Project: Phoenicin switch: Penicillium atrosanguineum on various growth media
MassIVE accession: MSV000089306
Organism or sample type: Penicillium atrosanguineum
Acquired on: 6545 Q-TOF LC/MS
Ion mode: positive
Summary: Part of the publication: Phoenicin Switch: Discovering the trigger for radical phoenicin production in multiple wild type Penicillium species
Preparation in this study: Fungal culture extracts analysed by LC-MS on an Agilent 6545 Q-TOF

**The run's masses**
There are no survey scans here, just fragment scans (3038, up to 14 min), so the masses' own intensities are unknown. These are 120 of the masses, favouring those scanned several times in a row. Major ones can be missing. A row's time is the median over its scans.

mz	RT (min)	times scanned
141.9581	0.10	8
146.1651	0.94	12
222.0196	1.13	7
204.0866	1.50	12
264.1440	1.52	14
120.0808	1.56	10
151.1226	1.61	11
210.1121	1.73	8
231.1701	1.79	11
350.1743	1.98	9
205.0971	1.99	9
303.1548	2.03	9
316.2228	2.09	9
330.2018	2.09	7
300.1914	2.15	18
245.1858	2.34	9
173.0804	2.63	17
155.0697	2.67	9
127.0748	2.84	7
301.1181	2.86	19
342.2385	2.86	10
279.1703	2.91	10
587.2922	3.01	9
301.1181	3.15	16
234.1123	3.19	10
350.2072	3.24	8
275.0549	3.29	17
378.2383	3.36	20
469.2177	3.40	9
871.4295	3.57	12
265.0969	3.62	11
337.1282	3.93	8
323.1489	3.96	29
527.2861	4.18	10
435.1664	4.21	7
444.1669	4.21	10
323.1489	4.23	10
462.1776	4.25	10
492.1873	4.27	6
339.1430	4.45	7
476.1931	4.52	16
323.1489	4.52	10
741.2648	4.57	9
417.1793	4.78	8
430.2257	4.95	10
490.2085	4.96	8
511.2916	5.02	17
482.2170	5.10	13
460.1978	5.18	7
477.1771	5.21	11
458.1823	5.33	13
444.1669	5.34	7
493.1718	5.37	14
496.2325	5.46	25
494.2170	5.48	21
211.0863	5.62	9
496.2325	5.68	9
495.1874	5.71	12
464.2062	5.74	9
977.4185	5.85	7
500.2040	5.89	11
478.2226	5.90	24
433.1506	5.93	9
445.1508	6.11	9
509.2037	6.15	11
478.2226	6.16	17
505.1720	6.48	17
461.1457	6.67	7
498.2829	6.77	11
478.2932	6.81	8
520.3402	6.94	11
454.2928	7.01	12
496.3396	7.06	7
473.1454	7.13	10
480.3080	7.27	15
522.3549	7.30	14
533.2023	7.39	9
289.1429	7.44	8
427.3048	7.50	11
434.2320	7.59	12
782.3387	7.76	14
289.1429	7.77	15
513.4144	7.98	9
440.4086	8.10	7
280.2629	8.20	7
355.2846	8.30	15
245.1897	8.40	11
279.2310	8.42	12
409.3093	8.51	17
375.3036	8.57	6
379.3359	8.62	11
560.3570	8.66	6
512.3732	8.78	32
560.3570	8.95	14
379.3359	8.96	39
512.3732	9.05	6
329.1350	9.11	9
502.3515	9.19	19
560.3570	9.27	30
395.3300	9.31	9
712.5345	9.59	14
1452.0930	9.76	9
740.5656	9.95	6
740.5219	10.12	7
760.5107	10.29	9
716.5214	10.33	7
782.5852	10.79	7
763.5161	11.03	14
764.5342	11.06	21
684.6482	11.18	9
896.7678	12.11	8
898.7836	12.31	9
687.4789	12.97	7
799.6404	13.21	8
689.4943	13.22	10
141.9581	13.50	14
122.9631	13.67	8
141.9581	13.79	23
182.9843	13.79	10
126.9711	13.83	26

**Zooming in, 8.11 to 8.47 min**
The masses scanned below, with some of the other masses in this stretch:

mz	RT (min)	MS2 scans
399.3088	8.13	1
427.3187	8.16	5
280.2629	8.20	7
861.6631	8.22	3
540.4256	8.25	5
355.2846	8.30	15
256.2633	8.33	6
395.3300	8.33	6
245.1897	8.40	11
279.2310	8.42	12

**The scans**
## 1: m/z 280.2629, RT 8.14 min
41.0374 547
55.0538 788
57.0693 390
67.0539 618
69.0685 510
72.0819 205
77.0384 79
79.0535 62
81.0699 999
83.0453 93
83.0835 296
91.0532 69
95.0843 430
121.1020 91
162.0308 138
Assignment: Composition C18H34NO+; not identified further. A better scan would help confirm this.
Annotated peaks: 55.0538: C4H7+ | 57.0693: C4H9+ | 67.0539: C5H7+ | 77.0384: C6H5+ | 79.0535: C6H7+ | 81.0699: C6H9+ (C12H25NO lost) | 91.0532: C7H7+ | 121.1020: C9H13+ (C9H21NO lost)

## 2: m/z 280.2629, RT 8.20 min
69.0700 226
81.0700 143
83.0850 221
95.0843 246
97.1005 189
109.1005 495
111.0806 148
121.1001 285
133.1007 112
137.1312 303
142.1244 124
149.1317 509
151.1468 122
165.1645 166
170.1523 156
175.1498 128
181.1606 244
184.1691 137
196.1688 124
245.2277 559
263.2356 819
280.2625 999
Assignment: Composition C18H34NO+; not identified further.

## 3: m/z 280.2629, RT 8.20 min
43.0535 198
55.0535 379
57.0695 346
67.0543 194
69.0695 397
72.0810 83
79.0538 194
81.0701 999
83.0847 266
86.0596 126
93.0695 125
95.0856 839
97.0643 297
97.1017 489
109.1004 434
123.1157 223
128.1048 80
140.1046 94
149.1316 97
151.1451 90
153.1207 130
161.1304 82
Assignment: Tentatively the lipid FA 18:2 amide (C18H33NO, [M+H]+).
Annotated peaks: 43.0535: C3H7+ | 55.0535: C4H7+ | 57.0695: C4H9+ | 67.0543: C5H7+ | 69.0695: C5H9+ | 72.0810: C4H10N+ | 79.0538: C6H7+ | 81.0701: C6H9+ (C12H25NO lost) | 83.0847: C6H11+ (C12H23NO lost) | 86.0596: C4H8NO+ (C14H26 lost) | 93.0695: C7H9+ (C11H25NO lost) | 95.0856: C7H11+ (C11H23NO lost) | 97.0643: C6H9O+ (C12H25N lost) | 97.1017: C7H13+ (C11H21NO lost) | 109.1004: C8H13+ (C10H21NO lost) | 149.1316: C11H17+ (C7H17NO lost)

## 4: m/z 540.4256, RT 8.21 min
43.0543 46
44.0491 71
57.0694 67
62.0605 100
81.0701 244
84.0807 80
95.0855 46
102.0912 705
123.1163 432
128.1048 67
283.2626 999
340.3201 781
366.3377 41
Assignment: Composition C31H58NO6+; not identified further.
Annotated peaks: 43.0543: C3H7+ | 44.0491: C2H6N+ | 57.0694: C4H9+ | 62.0605: C2H8NO+ | 81.0701: C6H9+ | 84.0807: C5H10N+ | 95.0855: C7H11+ | 102.0912: C5H12NO+ | 123.1163: C9H15+ | 283.2626: C18H35O2+ | 340.3201: C21H42NO2+

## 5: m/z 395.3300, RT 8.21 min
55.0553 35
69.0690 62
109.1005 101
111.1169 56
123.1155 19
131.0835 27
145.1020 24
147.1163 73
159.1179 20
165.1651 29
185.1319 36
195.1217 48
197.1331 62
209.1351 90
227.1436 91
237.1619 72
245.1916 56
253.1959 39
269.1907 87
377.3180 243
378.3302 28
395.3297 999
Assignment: Best ion formula, uncertain: C28H43O+.

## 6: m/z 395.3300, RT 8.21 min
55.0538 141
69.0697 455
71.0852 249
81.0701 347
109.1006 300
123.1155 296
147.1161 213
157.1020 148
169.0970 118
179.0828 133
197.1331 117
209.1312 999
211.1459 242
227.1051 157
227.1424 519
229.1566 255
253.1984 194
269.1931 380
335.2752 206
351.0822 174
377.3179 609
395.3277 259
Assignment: Best ion formula, uncertain: C28H43O+. A better scan would help confirm this.

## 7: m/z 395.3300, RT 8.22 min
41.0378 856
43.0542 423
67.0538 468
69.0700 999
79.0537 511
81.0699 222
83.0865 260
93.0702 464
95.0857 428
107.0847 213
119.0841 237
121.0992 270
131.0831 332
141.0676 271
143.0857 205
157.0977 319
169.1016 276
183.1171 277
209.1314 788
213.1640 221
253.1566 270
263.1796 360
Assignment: Best ion formula, uncertain: C28H43O+. A better scan would help confirm this.
Annotated peaks: 41.0378: C3H5+ | 43.0542: C3H7+ | 67.0538: C5H7+ | 69.0700: C5H9+ | 79.0537: C6H7+ | 81.0699: C6H9+ | 93.0702: C7H9+ | 95.0857: C7H11+ | 107.0847: C8H11+ | 143.0857: C11H11+ | 169.1016: C13H13+ | 183.1171: C14H15+ | 209.1314: C16H17+ (C12H26O lost) | 213.1640: C16H21+ (C12H22O lost)
Structure candidates for C28H42O [M+H]+, most likely first: 24-methylcholesta-5,7,14,22-tetraen-3beta-ol, CC(C)C(C)C=CC(C)C1CC=C2C3=CC=C4CC(O)CCC4(C)C3CCC21C, p=9% | (3beta,22E,24R)-Ergosta-4,6,8(14),22-tetraen-3-ol, CC(C)C(C)C=CC(C)C1CCC2=C3C=CC4=CC(O)CCC4(C)C3CCC21C, p=3% | CC(C)=CCCC(C)C1CCC2C3C=CC4=CC(=O)CCC4(C)C3CCCC12C, p=3% | not listed, p=85%

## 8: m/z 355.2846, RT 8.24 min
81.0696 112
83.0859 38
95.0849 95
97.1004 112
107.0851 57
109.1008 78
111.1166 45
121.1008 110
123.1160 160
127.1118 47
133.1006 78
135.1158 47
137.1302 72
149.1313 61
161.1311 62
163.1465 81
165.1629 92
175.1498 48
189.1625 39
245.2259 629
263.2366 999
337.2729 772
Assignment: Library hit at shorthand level: MG 18:2 | C21H38O4 | [M+H]+. Double-bond position and branching are not determined.
Annotated peaks: 81.0696: C6H9+ | 83.0859: C6H11+ | 95.0849: C7H11+ | 97.1004: C7H13+ | 107.0851: C8H11+ | 109.1008: C8H13+ | 111.1166: C8H15+ | 121.1008: C9H13+ | 123.1160: C9H15+ | 133.1006: C10H13+ | 135.1158: C10H15+ | 165.1629: C12H21+ (C9H18O4 lost) | 245.2259: C18H29+ | 263.2366: C18H31O+ (C3H8O3 lost) | 337.2729: C21H37O3+ (H2O lost)

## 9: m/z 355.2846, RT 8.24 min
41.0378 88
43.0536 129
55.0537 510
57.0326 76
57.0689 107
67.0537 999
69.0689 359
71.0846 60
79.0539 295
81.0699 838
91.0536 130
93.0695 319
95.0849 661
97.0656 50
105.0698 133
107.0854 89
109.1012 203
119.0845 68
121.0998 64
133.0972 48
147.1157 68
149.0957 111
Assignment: Likely formula C21H38O4 ([M+H]+, ion C21H39O4+).
Annotated peaks: 41.0378: C3H5+ | 43.0536: C3H7+ | 55.0537: C4H7+ | 57.0326: C3H5O+ | 57.0689: C4H9+ | 67.0537: C5H7+ | 69.0689: C5H9+ | 71.0846: C5H11+ | 79.0539: C6H7+ | 81.0699: C6H9+ | 91.0536: C7H7+ | 93.0695: C7H9+ | 95.0849: C7H11+ | 97.0656: C6H9O+ | 105.0698: C8H9+ | 107.0854: C8H11+ | 109.1012: C8H13+ | 119.0845: C9H11+ | 149.0957: C10H13O+

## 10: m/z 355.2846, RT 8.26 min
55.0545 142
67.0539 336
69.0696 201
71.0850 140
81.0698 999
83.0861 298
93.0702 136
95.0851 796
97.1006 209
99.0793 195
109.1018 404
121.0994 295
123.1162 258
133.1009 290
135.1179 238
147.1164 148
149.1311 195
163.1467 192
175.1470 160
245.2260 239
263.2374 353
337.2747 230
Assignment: Likely formula C21H38O4 ([M+H]+, ion C21H39O4+).
Annotated peaks: 55.0545: C4H7+ | 67.0539: C5H7+ | 69.0696: C5H9+ | 71.0850: C5H11+ | 81.0698: C6H9+ | 83.0861: C6H11+ | 93.0702: C7H9+ | 95.0851: C7H11+ | 97.1006: C7H13+ | 109.1018: C8H13+ | 123.1162: C9H15+ | 133.1009: C10H13+ | 147.1164: C11H15+ | 245.2260: C18H29+ | 263.2374: C18H31O+ (C3H8O3 lost)

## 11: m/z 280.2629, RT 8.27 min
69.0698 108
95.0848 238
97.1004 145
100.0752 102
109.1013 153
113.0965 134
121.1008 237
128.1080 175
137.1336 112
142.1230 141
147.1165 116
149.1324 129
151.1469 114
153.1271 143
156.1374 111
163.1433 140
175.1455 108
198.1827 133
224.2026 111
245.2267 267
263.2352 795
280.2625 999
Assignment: Best ion formula, uncertain: C18H34NO+.

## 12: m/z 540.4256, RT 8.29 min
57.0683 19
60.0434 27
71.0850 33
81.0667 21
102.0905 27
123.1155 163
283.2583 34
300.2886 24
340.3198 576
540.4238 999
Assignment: Likely formula C31H57NO6 ([M+H]+, ion C31H58NO6+). A better scan would help confirm this.
Annotated peaks: 60.0434: C2H6NO+ | 71.0850: C5H11+ | 102.0905: C5H12NO+ | 300.2886: C18H38NO2+ | 340.3198: C21H42NO2+ | 540.4238: C31H58NO6+ precursor
Structure candidates for C31H57NO6 [M+H]+, most likely first: CCCCCCCCCCCCCCCC(=O)OCCN1C(C)(C)CC(OC(=O)CCC(=O)O)CC1(C)C (in silico), p=20% | not listed, p=80%

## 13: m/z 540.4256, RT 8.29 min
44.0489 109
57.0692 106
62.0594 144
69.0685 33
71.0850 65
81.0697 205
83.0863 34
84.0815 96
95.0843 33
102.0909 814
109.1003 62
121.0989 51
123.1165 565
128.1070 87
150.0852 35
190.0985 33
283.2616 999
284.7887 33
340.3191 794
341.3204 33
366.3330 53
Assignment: Likely formula C31H57NO6 ([M+H]+, ion C31H58NO6+). Class: Fatty Acyls.
Annotated peaks: 44.0489: C2H6N+ | 57.0692: C4H9+ | 62.0594: C2H8NO+ | 71.0850: C5H11+ | 81.0697: C6H9+ | 84.0815: C5H10N+ | 102.0909: C5H12NO+ | 109.1003: C8H13+ | 123.1165: C9H15+ | 128.1070: C7H14NO+
Structure candidates for C31H57NO6 [M+H]+, most likely first: CCCCCCCCCCCCCCCC(=O)OCCN1C(C)(C)CC(OC(=O)CCC(=O)O)CC1(C)C (in silico), p=23% | not listed, p=77%

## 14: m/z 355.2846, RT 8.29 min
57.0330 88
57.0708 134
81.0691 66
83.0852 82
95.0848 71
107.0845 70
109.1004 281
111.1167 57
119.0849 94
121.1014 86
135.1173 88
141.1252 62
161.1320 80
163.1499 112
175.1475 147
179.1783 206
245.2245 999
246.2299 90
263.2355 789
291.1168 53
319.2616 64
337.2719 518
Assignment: Composition C21H39O4+; not identified further.

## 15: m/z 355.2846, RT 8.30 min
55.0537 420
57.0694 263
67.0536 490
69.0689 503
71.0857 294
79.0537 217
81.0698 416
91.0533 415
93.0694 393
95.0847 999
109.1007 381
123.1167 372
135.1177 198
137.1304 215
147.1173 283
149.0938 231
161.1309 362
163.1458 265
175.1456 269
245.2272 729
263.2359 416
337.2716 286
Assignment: Likely formula C21H38O4 ([M+H]+, ion C21H39O4+).
Annotated peaks: 55.0537: C4H7+ | 57.0694: C4H9+ | 67.0536: C5H7+ | 69.0689: C5H9+ | 71.0857: C5H11+ | 79.0537: C6H7+ | 81.0698: C6H9+ | 91.0533: C7H7+ | 93.0694: C7H9+ | 95.0847: C7H11+ | 109.1007: C8H13+ | 123.1167: C9H15+ | 135.1177: C10H15+ | 147.1173: C11H15+ | 263.2359: C18H31O+ (C3H8O3 lost)

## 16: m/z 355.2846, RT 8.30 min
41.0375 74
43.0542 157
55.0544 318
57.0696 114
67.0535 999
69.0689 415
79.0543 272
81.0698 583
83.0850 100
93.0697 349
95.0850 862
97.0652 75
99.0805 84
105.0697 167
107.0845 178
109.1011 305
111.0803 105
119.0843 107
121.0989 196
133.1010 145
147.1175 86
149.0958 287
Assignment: Likely formula C21H38O4 ([M+H]+, ion C21H39O4+).
Annotated peaks: 43.0542: C3H7+ | 55.0544: C4H7+ | 57.0696: C4H9+ | 67.0535: C5H7+ | 69.0689: C5H9+ | 79.0543: C6H7+ | 81.0698: C6H9+ | 83.0850: C6H11+ | 93.0697: C7H9+ | 95.0850: C7H11+ | 97.0652: C6H9O+ | 99.0805: C6H11O+ | 105.0697: C8H9+ | 107.0845: C8H11+ | 109.1011: C8H13+ | 111.0803: C7H11O+ | 133.1010: C10H13+ | 147.1175: C11H15+ | 149.0958: C10H13O+

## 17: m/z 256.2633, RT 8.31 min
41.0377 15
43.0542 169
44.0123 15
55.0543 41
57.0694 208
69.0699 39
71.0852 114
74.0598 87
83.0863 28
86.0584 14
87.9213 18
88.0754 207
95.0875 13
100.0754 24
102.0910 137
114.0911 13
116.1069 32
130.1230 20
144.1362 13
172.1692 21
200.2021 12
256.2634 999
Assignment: [M+H]+ of C16H33NO; probably Palmitamide, CCCCCCCCCCCCCCCC(N)=O or a near isomer. Class: Fatty Acyls.
Annotated peaks: 41.0377: C3H5+ | 43.0542: C3H7+ | 44.0123: CH2NO+ | 55.0543: C4H7+ | 57.0694: C4H9+ (C12H25NO lost) | 69.0699: C5H9+ (C11H25NO lost) | 71.0852: C5H11+ (C11H23NO lost) | 74.0598: C3H8NO+ (C13H26 lost) | 83.0863: C6H11+ (C10H23NO lost) | 88.0754: C4H10NO+ (C12H24 lost) | 100.0754: C5H10NO+ (C11H24 lost) | 102.0910: C5H12NO+ (C11H22 lost) | 114.0911: C6H12NO+ (C10H22 lost) | 116.1069: C6H14NO+ (C10H20 lost) | 130.1230: C7H16NO+ (C9H18 lost) | 172.1692: C10H22NO+ (C6H12 lost) | 256.2634: C16H34NO+ precursor

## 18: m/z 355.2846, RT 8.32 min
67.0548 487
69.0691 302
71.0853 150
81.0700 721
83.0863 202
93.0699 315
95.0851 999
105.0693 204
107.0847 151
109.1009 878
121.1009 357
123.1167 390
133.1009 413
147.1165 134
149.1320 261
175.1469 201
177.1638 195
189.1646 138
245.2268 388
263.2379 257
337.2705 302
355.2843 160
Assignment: Likely formula C21H38O4 ([M+H]+, ion C21H39O4+).
Annotated peaks: 67.0548: C5H7+ | 69.0691: C5H9+ | 71.0853: C5H11+ | 81.0700: C6H9+ | 83.0863: C6H11+ | 93.0699: C7H9+ | 95.0851: C7H11+ | 105.0693: C8H9+ | 107.0847: C8H11+ | 109.1009: C8H13+ | 121.1009: C9H13+ | 123.1167: C9H15+ | 133.1009: C10H13+ | 147.1165: C11H15+ | 149.1320: C11H17+ | 177.1638: C13H21+ (C8H18O4 lost) | 189.1646: C14H21+ | 245.2268: C18H29+ | 355.2843: C21H39O4+ precursor

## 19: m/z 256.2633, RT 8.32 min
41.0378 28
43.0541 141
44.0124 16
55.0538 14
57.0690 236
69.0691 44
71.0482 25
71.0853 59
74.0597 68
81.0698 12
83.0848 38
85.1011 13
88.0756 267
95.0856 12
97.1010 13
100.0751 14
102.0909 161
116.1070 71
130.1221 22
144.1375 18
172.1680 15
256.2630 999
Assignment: [M+H]+ of C16H33NO; probably Palmitamide, CCCCCCCCCCCCCCCC(N)=O or a near isomer.
Annotated peaks: 41.0378: C3H5+ | 43.0541: C3H7+ | 44.0124: CH2NO+ | 55.0538: C4H7+ | 57.0690: C4H9+ (C12H25NO lost) | 69.0691: C5H9+ (C11H25NO lost) | 71.0482: C4H7O+ (C12H27N lost) | 71.0853: C5H11+ (C11H23NO lost) | 74.0597: C3H8NO+ (C13H26 lost) | 81.0698: C6H9+ | 83.0848: C6H11+ (C10H23NO lost) | 85.1011: C6H13+ (C10H21NO lost) | 88.0756: C4H10NO+ (C12H24 lost) | 95.0856: C7H11+ | 97.1010: C7H13+ (C9H21NO lost) | 100.0751: C5H10NO+ (C11H24 lost) | 102.0909: C5H12NO+ (C11H22 lost) | 116.1070: C6H14NO+ (C10H20 lost) | 130.1221: C7H16NO+ (C9H18 lost) | 144.1375: C8H18NO+ (C8H16 lost) | 256.2630: C16H34NO+ precursor

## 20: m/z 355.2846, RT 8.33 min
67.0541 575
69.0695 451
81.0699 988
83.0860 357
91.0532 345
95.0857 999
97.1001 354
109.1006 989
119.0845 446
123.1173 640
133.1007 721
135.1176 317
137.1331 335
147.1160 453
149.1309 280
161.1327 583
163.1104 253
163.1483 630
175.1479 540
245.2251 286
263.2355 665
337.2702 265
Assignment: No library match. No formula scored well. Fragments with one fitting formula: 163.1483 C12H19+, 133.1007 C10H13+, 95.0857 C7H11+, 81.0699 C6H9+, 69.0695 C5H9+, 67.0541 C5H7+.

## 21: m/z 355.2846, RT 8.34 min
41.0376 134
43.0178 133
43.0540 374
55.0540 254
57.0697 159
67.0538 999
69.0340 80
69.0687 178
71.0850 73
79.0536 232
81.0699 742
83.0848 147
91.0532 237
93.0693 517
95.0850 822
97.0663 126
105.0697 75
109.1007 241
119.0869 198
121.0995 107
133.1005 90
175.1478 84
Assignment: Likely formula C21H38O4 ([M+H]+, ion C21H39O4+).
Annotated peaks: 41.0376: C3H5+ | 43.0178: C2H3O+ | 43.0540: C3H7+ | 55.0540: C4H7+ | 57.0697: C4H9+ | 67.0538: C5H7+ | 69.0340: C4H5O+ | 71.0850: C5H11+ | 79.0536: C6H7+ | 81.0699: C6H9+ | 83.0848: C6H11+ | 91.0532: C7H7+ | 93.0693: C7H9+ | 95.0850: C7H11+ | 105.0697: C8H9+ | 109.1007: C8H13+ | 133.1005: C10H13+ | 175.1478: C13H19+

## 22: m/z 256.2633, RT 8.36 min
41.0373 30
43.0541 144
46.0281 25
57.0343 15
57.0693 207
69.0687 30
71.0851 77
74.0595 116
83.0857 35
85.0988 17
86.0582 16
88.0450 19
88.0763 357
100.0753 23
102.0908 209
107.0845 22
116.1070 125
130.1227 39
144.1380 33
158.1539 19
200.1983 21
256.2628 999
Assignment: [M+H]+ of C16H33NO; probably Palmitamide, CCCCCCCCCCCCCCCC(N)=O or a near isomer.
Annotated peaks: 43.0541: C3H7+ | 46.0281: CH4NO+ | 57.0343: C3H5O+ (C13H29N lost) | 57.0693: C4H9+ (C12H25NO lost) | 71.0851: C5H11+ (C11H23NO lost) | 74.0595: C3H8NO+ (C13H26 lost) | 83.0857: C6H11+ (C10H23NO lost) | 88.0763: C4H10NO+ (C12H24 lost) | 100.0753: C5H10NO+ (C11H24 lost) | 102.0908: C5H12NO+ (C11H22 lost) | 107.0845: C8H11+ | 116.1070: C6H14NO+ (C10H20 lost) | 130.1227: C7H16NO+ (C9H18 lost) | 144.1380: C8H18NO+ (C8H16 lost) | 158.1539: C9H20NO+ (C7H14 lost) | 256.2628: C16H34NO+ precursor

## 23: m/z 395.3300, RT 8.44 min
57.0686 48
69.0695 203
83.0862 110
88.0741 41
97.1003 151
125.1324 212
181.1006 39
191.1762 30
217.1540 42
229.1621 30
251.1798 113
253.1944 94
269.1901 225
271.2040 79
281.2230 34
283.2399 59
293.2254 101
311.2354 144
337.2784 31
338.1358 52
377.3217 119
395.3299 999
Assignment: Best ion formula, uncertain: C28H43O+.
Annotated peaks: 69.0695: C5H9+ | 83.0862: C6H11+ | 97.1003: C7H13+ | 125.1324: C9H17+ | 181.1006: C14H13+ | 251.1798: C19H23+ (C9H20O lost) | 253.1944: C19H25+ (C9H18O lost) | 269.1901: C19H25O+ (C9H18 lost) | 293.2254: C22H29+ (C6H14O lost) | 395.3299: C28H43O+ precursor
Structure candidates, most likely first: dehydroergosterol, CC(C)C(C)C=CC(C)C1CCC2C3=CC=C4CC(O)CCC4(C)C3=CCC21C as [M+H]+, p=21% | 5,6-Epoxyergosterol, CC(C)C(C)C=CC(C)C1CCC2C3=CC4OC45CC(O)CCC5(C)C3CCC21C as [M+H-H2O]+, p=6% | not listed, p=73%

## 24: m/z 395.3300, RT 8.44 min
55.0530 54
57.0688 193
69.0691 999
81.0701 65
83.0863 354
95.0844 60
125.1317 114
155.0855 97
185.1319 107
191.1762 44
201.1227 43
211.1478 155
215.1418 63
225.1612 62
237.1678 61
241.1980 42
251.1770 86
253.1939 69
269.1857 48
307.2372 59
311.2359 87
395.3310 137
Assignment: Likely formula C28H42O ([M+H]+, ion C28H43O+).
Annotated peaks: 69.0691: C5H9+ | 81.0701: C6H9+ | 83.0863: C6H11+ | 125.1317: C9H17+ | 155.0855: C12H11+ | 185.1319: C14H17+ | 211.1478: C16H19+ (C12H24O lost) | 253.1939: C19H25+ (C9H18O lost) | 311.2359: C22H31O+ (C6H12 lost) | 395.3310: C28H43O+ precursor
Structure candidates, most likely first: CC(C)C(C)C=CC(C)C1CC=C2C3=C(CCC21C)C1(C)CCC(O)CC1=CC3 as [M+H]+, p=17% | Cerevisterol, CC(C)C(C)C=CC(C)C1CCC2C3=CC(O)C4(O)CC(O)CCC4(C)C3CCC21C as [M+H-2H2O]+, p=14% | not listed, p=69%

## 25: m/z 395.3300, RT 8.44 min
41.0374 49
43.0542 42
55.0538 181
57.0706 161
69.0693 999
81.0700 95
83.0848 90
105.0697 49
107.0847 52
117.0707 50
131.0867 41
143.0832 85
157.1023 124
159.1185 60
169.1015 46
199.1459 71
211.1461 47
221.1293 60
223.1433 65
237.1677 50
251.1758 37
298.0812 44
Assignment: Likely formula C28H42O ([M+H]+, ion C28H43O+).
Annotated peaks: 43.0542: C3H7+ | 55.0538: C4H7+ | 57.0706: C4H9+ | 69.0693: C5H9+ | 81.0700: C6H9+ | 83.0848: C6H11+ | 105.0697: C8H9+ | 107.0847: C8H11+ | 117.0707: C9H9+ | 169.1015: C13H13+

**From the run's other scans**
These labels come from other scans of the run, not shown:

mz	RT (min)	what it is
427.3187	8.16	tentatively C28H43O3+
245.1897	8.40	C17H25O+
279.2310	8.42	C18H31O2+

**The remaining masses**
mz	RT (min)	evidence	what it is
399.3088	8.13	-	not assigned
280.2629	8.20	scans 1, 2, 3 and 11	tentatively FA 18:2 amide, C18H33NO [M+H]+
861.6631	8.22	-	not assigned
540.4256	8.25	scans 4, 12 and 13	probably C31H57NO6 [M+H]+
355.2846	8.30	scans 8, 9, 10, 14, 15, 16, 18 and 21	putatively MG 18:2, C21H38O4 [M+H]+
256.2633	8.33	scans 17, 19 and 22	likely Palmitamide or an isomer, C16H33NO [M+H]+, usually a lab contaminant
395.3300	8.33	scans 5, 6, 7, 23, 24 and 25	probably C28H42O [M+H]+